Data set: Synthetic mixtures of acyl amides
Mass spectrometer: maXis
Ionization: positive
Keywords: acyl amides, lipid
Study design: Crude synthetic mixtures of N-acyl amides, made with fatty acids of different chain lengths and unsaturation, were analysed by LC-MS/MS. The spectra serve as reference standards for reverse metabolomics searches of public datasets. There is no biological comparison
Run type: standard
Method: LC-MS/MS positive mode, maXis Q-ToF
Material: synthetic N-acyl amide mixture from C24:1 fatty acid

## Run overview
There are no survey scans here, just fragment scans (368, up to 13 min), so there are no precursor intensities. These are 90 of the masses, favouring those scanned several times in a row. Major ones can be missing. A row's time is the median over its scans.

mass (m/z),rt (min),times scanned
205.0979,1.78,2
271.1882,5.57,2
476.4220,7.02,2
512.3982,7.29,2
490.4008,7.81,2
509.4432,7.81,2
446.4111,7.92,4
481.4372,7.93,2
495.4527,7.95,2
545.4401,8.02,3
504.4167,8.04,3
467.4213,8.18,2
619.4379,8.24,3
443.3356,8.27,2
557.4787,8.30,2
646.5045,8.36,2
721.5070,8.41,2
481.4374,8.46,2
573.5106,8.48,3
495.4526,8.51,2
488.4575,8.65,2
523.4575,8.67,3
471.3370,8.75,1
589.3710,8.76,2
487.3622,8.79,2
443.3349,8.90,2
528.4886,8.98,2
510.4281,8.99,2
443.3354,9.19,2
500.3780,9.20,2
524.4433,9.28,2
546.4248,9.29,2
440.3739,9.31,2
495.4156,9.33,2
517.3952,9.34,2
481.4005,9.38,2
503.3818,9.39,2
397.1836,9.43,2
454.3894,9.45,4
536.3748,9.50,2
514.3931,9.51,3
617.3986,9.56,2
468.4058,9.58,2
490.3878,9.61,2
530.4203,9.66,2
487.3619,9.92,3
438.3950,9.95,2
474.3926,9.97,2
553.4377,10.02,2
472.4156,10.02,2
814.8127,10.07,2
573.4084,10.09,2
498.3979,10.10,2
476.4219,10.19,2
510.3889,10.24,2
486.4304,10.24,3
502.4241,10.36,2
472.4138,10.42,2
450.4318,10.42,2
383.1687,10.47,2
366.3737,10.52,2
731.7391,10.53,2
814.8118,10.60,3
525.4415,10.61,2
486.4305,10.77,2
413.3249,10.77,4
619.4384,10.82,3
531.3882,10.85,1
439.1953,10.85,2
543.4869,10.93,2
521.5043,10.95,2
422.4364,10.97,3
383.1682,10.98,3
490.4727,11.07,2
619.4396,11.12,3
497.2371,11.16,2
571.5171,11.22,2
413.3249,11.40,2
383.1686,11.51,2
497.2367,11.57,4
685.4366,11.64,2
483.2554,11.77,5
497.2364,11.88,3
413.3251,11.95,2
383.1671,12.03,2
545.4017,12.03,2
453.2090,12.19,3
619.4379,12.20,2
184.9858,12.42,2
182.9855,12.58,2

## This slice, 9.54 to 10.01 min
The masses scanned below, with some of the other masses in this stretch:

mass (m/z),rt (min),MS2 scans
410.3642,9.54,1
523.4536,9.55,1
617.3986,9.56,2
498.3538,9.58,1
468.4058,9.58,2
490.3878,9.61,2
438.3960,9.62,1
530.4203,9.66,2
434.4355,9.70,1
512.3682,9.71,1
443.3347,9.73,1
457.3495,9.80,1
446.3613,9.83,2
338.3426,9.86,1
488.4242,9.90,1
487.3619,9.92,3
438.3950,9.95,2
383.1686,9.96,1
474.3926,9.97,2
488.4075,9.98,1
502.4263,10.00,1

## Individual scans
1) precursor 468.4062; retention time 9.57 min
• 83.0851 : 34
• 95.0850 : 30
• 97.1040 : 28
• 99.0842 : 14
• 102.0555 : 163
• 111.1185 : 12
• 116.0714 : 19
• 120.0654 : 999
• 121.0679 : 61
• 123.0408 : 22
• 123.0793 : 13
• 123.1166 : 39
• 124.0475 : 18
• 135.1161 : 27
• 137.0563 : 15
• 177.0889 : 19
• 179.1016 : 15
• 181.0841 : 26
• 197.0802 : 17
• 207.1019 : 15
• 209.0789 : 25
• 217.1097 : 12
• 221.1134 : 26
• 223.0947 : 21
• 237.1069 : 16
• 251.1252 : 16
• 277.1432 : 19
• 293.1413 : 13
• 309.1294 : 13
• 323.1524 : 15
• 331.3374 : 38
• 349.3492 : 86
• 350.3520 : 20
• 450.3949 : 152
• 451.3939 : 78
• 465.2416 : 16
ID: Tentatively the lipid FA 24:1 amide of threonine (C28H53NO4, [M+H]+).
Peak formulas, by exact mass:
- 102.0555 C4H8NO2+
- 120.0654 C4H10NO3+
- 450.3949 C28H52NO3+ loss of H2O

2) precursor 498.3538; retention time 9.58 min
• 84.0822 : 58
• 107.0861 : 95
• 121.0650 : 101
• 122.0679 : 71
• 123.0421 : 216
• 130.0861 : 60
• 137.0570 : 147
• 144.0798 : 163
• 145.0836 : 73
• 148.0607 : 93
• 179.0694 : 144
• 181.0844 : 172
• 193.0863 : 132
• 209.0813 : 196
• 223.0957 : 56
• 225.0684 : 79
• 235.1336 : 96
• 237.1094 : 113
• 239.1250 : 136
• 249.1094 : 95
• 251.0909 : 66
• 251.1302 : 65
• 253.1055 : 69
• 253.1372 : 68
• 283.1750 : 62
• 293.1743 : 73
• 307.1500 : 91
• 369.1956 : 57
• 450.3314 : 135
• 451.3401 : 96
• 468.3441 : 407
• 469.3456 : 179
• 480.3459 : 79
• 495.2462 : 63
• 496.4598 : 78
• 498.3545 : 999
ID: Precursor loses CH2O to 468.3441. By mass alone: 121.0650 C8H9O+, 107.0861 C8H11+.

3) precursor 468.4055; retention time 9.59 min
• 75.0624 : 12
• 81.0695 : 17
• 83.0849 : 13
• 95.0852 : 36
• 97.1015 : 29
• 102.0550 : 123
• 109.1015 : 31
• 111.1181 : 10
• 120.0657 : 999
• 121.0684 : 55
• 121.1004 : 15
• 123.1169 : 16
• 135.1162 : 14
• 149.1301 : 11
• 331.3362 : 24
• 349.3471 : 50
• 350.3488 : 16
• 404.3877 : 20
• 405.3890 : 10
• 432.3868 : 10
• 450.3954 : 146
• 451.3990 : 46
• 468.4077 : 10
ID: Tentatively the lipid FA 24:1 amide of threonine (C28H53NO4, [M+H]+).
Peak formulas, by exact mass:
- 102.0550 C4H8NO2+
- 120.0657 C4H10NO3+
- 349.3471 C24H45O+ loss of C4H9NO3
- 450.3954 C28H52NO3+ loss of H2O
- 468.4077 precursor

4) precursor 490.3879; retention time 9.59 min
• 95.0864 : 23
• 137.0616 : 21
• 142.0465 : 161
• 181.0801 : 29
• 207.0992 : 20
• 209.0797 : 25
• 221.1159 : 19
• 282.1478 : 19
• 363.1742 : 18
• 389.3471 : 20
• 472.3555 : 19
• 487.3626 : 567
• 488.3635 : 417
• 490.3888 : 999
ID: Appears at about the same time as scan 1, and the two masses fit one molecule, C28H53NO4, as [M+H]+ there and [M+Na]+ here. The ion is then C28H53NNaO4+.

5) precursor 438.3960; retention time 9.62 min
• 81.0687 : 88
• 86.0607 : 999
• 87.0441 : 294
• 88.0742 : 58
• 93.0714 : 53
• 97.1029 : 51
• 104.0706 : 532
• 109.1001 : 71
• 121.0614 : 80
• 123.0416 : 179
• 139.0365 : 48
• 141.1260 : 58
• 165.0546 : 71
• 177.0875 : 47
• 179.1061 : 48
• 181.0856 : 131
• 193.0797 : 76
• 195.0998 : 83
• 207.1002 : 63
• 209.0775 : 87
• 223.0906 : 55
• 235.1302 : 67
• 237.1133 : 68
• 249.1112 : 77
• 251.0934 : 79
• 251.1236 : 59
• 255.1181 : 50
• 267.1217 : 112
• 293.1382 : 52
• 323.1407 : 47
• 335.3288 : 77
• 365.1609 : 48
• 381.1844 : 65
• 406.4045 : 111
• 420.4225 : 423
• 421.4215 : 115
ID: Tentatively the lipid FA 23:1 amide of gamma-aminobutyric acid (C27H51NO3, [M+H]+).
Peak formulas, by exact mass:
- 86.0607 C4H8NO+
- 87.0441 C4H7O2+
- 104.0706 C4H10NO2+
- 179.1061 C11H15O2+
- 181.0856 C10H13O3+

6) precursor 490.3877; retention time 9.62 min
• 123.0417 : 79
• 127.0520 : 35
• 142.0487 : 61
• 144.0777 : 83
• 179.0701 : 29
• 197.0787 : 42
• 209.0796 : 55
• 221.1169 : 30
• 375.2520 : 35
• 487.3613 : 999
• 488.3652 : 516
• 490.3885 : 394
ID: Elutes with scan 1, and together they fit one molecule, C28H53NO4, as [M+H]+ there and [M+Na]+ here. That would make the ion C28H53NNaO4+.

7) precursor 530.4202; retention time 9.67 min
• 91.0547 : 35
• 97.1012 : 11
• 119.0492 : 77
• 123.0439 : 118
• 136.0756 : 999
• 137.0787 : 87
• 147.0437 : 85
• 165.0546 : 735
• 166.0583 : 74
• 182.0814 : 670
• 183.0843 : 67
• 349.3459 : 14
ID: Composition C33H56NO4+; not identified further. Class: Carboxylic acids and derivatives.
Peak formulas, by exact mass:
- 119.0492 C8H7O+
- 136.0756 C8H10NO+
- 147.0437 C9H7O2+
- 165.0546 C9H9O3+
- 182.0814 C9H12NO3+

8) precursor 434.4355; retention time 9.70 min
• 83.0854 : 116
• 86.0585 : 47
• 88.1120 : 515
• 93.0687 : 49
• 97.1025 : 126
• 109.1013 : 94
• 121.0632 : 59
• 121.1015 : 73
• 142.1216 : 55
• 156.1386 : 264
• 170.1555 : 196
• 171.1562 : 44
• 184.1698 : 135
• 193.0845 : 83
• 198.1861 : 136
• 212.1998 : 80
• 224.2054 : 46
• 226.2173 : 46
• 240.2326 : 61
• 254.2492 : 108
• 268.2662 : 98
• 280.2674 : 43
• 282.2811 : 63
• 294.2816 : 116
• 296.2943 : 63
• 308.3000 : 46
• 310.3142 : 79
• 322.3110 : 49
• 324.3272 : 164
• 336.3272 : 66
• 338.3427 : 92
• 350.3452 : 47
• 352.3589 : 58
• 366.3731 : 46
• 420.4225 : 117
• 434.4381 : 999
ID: Best ion formula, uncertain: C29H56NO+.
Peak formulas, by exact mass:
- 83.0854 C6H11+
- 88.1120 C5H14N+
- 109.1013 C8H13+
- 121.1015 C9H13+
- 156.1386 C9H18NO+
- 184.1698 C11H22NO+
- 198.1861 C12H24NO+
- 226.2173 C14H28NO+
- 240.2326 C15H30NO+ loss of C14H26
- 254.2492 C16H32NO+ loss of C13H24
- 296.2943 C19H38NO+ loss of C10H18
- 322.3110 C21H40NO+ loss of C8H16
- 324.3272 C21H42NO+ loss of C8H14
- 336.3272 C22H42NO+ loss of C7H14
- 338.3427 C22H44NO+ loss of C7H12
- 352.3589 C23H46NO+ loss of C6H10
- 366.3731 C24H48NO+ loss of C5H8
- 420.4225 C28H54NO+ loss of CH2
- 434.4381 precursor

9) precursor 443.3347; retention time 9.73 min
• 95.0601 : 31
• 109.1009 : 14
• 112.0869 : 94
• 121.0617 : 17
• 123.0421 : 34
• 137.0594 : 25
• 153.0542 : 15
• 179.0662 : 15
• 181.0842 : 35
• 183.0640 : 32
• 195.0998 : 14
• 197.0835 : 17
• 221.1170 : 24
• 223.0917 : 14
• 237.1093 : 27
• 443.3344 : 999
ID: By mass alone: 112.0869 C5H10N3+, 109.1009 C8H13+, 95.0601 C5H7N2+.

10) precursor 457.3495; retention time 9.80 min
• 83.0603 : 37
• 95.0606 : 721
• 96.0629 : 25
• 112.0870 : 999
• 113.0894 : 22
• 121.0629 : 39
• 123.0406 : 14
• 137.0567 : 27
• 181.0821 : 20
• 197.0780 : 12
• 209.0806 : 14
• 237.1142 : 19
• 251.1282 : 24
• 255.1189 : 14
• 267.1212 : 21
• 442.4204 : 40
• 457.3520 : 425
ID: By mass alone: 112.0870 C5H10N3+, 95.0606 C5H7N2+.

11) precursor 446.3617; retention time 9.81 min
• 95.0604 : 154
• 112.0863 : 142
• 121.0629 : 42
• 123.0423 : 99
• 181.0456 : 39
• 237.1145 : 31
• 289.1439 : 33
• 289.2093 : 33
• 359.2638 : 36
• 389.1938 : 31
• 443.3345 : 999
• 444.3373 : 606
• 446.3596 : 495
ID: Best ion formula, uncertain: C28H48NO3+. A better scan would help confirm this. Much of the strong signal is not assigned to this ion.

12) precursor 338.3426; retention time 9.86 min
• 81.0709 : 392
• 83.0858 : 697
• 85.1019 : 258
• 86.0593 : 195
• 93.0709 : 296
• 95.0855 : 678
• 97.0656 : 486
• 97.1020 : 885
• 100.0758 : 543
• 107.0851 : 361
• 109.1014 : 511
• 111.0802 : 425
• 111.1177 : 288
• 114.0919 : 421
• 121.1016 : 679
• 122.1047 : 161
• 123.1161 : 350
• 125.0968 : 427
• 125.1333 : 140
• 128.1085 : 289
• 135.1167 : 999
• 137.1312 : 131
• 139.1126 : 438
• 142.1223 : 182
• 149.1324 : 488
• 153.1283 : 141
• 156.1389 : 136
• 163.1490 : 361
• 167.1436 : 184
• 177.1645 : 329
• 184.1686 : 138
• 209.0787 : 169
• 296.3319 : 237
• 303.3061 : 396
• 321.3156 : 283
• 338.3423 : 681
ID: C22H44NO+; most likely C22H43NO as [M+H]+. No structure assigned.
Peak formulas, by exact mass:
- 81.0709 C6H9+
- 83.0858 C6H11+
- 85.1019 C6H13+
- 86.0593 C4H8NO+
- 93.0709 C7H9+
- 95.0855 C7H11+
- 97.0656 C6H9O+
- 97.1020 C7H13+
- 100.0758 C5H10NO+
- 107.0851 C8H11+
- 109.1014 C8H13+
- 111.0802 C7H11O+
- 111.1177 C8H15+
- 114.0919 C6H12NO+
- 121.1016 C9H13+
- 123.1161 C9H15+
- 125.0968 C8H13O+
- 125.1333 C9H17+
- 135.1167 C10H15+
- 139.1126 C9H15O+ loss of C13H29N
- 142.1223 C8H16NO+ loss of C14H28
- 149.1324 C11H17+
- 153.1283 C10H17O+ loss of C12H27N
- 156.1389 C9H18NO+ loss of C13H26
- 163.1490 C12H19+
- 167.1436 C11H19O+ loss of C11H25N
- 177.1645 C13H21+
- 296.3319 C20H42N+ loss of C2H2O
- 303.3061 C22H39+ loss of H2O + NH3
- 321.3156 C22H41O+ loss of NH3
- 338.3423 precursor

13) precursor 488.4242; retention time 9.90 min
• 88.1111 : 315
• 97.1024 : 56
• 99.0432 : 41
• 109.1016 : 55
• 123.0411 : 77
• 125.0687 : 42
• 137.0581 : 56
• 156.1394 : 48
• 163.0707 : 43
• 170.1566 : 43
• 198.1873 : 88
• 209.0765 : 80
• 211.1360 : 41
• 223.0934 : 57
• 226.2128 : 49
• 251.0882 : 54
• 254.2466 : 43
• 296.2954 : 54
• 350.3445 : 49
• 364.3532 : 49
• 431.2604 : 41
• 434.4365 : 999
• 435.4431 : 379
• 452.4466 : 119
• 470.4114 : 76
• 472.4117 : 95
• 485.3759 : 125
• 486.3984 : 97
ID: Precursor loses HCl to 452.4466. By mass alone: 109.1016 C8H13+.

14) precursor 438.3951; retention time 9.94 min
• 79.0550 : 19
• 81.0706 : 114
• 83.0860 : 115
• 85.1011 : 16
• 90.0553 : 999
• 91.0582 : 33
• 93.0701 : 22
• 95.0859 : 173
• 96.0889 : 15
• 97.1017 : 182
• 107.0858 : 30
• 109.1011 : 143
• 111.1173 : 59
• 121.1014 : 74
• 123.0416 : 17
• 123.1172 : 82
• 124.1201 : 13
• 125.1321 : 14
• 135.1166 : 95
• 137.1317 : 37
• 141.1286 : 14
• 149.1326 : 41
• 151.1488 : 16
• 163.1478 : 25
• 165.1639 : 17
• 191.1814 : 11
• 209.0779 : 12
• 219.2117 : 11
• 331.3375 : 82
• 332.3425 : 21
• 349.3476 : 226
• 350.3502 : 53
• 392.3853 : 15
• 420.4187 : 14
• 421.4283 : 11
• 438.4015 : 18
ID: Tentatively the lipid FA 24:1 amide of alanine (C27H51NO3, [M+H]+).
Peak formulas, by exact mass:
- 81.0706 C6H9+
- 83.0860 C6H11+
- 90.0553 C3H8NO2+
- 95.0859 C7H11+
- 97.1017 C7H13+
- 109.1011 C8H13+
- 111.1173 C8H15+
- 121.1014 C9H13+
- 123.1172 C9H15+
- 135.1166 C10H15+
- 149.1326 C11H17+
- 331.3375 C24H43+ loss of C3H9NO3
- 349.3476 C24H45O+ loss of C3H7NO2

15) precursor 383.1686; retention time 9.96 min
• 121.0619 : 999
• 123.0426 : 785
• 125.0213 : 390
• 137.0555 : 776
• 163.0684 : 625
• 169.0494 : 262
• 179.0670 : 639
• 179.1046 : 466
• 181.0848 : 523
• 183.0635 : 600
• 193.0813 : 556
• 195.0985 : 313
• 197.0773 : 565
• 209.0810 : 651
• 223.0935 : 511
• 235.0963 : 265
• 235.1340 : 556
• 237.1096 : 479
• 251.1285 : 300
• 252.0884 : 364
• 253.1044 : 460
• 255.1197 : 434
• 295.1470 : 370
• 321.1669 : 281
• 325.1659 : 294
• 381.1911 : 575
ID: C17H28NaO8+; most likely C17H28O8 as [M+Na]+. No structure assigned.
Peak formulas, by exact mass:
- 121.0619 C6H10NaO+
- 125.0213 C4H6NaO3+
- 169.0494 C8H9O4+
- 179.1046 C9H16NaO2+
- 183.0635 C7H12NaO4+
- 195.0985 C9H16NaO3+ loss of C8H12O5
- 209.0810 C11H13O4+
- 223.0935 C10H16NaO4+ loss of C7H12O4
- 235.1340 C14H19O3+
- 237.1096 C11H18NaO4+ loss of C6H10O4
- 251.1285 C14H19O4+
- 253.1044 C11H18NaO5+ loss of C6H10O3
- 255.1197 C11H20NaO5+ loss of C6H8O3
- 321.1669 C16H26NaO5+ loss of CH2O3
- 325.1659 C17H25O6+

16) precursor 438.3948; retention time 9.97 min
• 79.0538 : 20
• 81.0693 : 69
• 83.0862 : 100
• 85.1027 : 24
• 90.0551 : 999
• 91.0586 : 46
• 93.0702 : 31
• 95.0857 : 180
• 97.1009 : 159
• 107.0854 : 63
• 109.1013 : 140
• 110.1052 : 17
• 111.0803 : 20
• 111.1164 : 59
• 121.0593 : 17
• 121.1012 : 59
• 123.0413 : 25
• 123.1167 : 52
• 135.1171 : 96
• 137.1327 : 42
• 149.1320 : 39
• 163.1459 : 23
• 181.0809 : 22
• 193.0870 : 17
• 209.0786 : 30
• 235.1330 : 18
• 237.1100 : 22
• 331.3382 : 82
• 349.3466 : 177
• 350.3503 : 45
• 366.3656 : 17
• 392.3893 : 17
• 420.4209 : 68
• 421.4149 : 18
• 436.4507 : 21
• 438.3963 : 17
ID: Tentatively the lipid FA 24:1 amide of alanine (C27H51NO3, [M+H]+).
Peak formulas, by exact mass:
- 81.0693 C6H9+
- 83.0862 C6H11+
- 90.0551 C3H8NO2+
- 95.0857 C7H11+
- 97.1009 C7H13+
- 107.0854 C8H11+
- 109.1013 C8H13+
- 111.1164 C8H15+
- 121.1012 C9H13+
- 123.1167 C9H15+
- 135.1171 C10H15+
- 137.1327 C10H17+
- 349.3466 C24H45O+ loss of C3H7NO2
- 438.3963 precursor

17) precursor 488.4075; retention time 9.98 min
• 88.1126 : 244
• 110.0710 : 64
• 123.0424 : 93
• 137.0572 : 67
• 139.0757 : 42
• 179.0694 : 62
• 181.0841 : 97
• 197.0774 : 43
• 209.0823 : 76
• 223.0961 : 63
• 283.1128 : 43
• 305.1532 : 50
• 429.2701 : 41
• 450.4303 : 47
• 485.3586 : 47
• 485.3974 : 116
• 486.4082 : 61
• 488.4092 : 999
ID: By mass alone: 110.0710 C5H8N3+, 88.1126 C5H14N+. Possible markers: 110.0710 (histidine immonium).

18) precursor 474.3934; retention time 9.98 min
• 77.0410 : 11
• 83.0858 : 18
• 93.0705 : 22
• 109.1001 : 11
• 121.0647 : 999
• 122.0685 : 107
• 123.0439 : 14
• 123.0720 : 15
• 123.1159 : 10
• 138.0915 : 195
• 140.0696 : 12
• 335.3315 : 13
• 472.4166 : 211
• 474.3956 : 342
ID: C28H53NNaO3+; most likely C28H53NO3 as [M+Na]+. No structure assigned. This ion alone may not settle the call.
Peak formulas, by exact mass:
- 121.0647 C8H9O+
- 138.0915 C8H12NO+
- 474.3956 precursor

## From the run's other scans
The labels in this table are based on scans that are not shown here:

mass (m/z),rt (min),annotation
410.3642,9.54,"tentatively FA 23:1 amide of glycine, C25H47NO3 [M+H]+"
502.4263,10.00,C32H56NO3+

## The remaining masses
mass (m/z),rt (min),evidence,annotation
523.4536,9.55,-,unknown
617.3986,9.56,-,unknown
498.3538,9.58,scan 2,unknown
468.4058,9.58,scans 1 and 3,"tentatively FA 24:1 amide of threonine, C28H53NO4 [M+H]+"
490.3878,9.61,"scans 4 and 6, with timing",probably [M+Na]+ of the molecule that gives 468.4058 (tentatively FA 24:1 amide of threonine)
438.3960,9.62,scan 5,"tentatively FA 23:1 amide of gamma-aminobutyric acid, C27H51NO3 [M+H]+"
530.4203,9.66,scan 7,C33H56NO4+
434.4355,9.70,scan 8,tentatively C29H56NO+
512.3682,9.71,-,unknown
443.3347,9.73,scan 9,unknown
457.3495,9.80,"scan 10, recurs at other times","unknown (perhaps background, or a peak's tail)"
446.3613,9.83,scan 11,tentatively C28H48NO3+ (the spectrum may be mixed)
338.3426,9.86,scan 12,probably C22H43NO [M+H]+
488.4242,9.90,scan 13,unknown
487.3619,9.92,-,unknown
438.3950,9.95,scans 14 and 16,"tentatively FA 24:1 amide of alanine, C27H51NO3 [M+H]+"
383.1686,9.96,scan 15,probably C17H28O8 [M+Na]+
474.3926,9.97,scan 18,probably C28H53NO3 [M+Na]+
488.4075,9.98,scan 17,unknown

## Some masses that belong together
- At 9.58 min, 2 masses probably come from one molecule, tentatively FA 24:1 amide of threonine (C28H53NO4): 468.4058 [M+H]+ and 490.3878 [M+Na]+.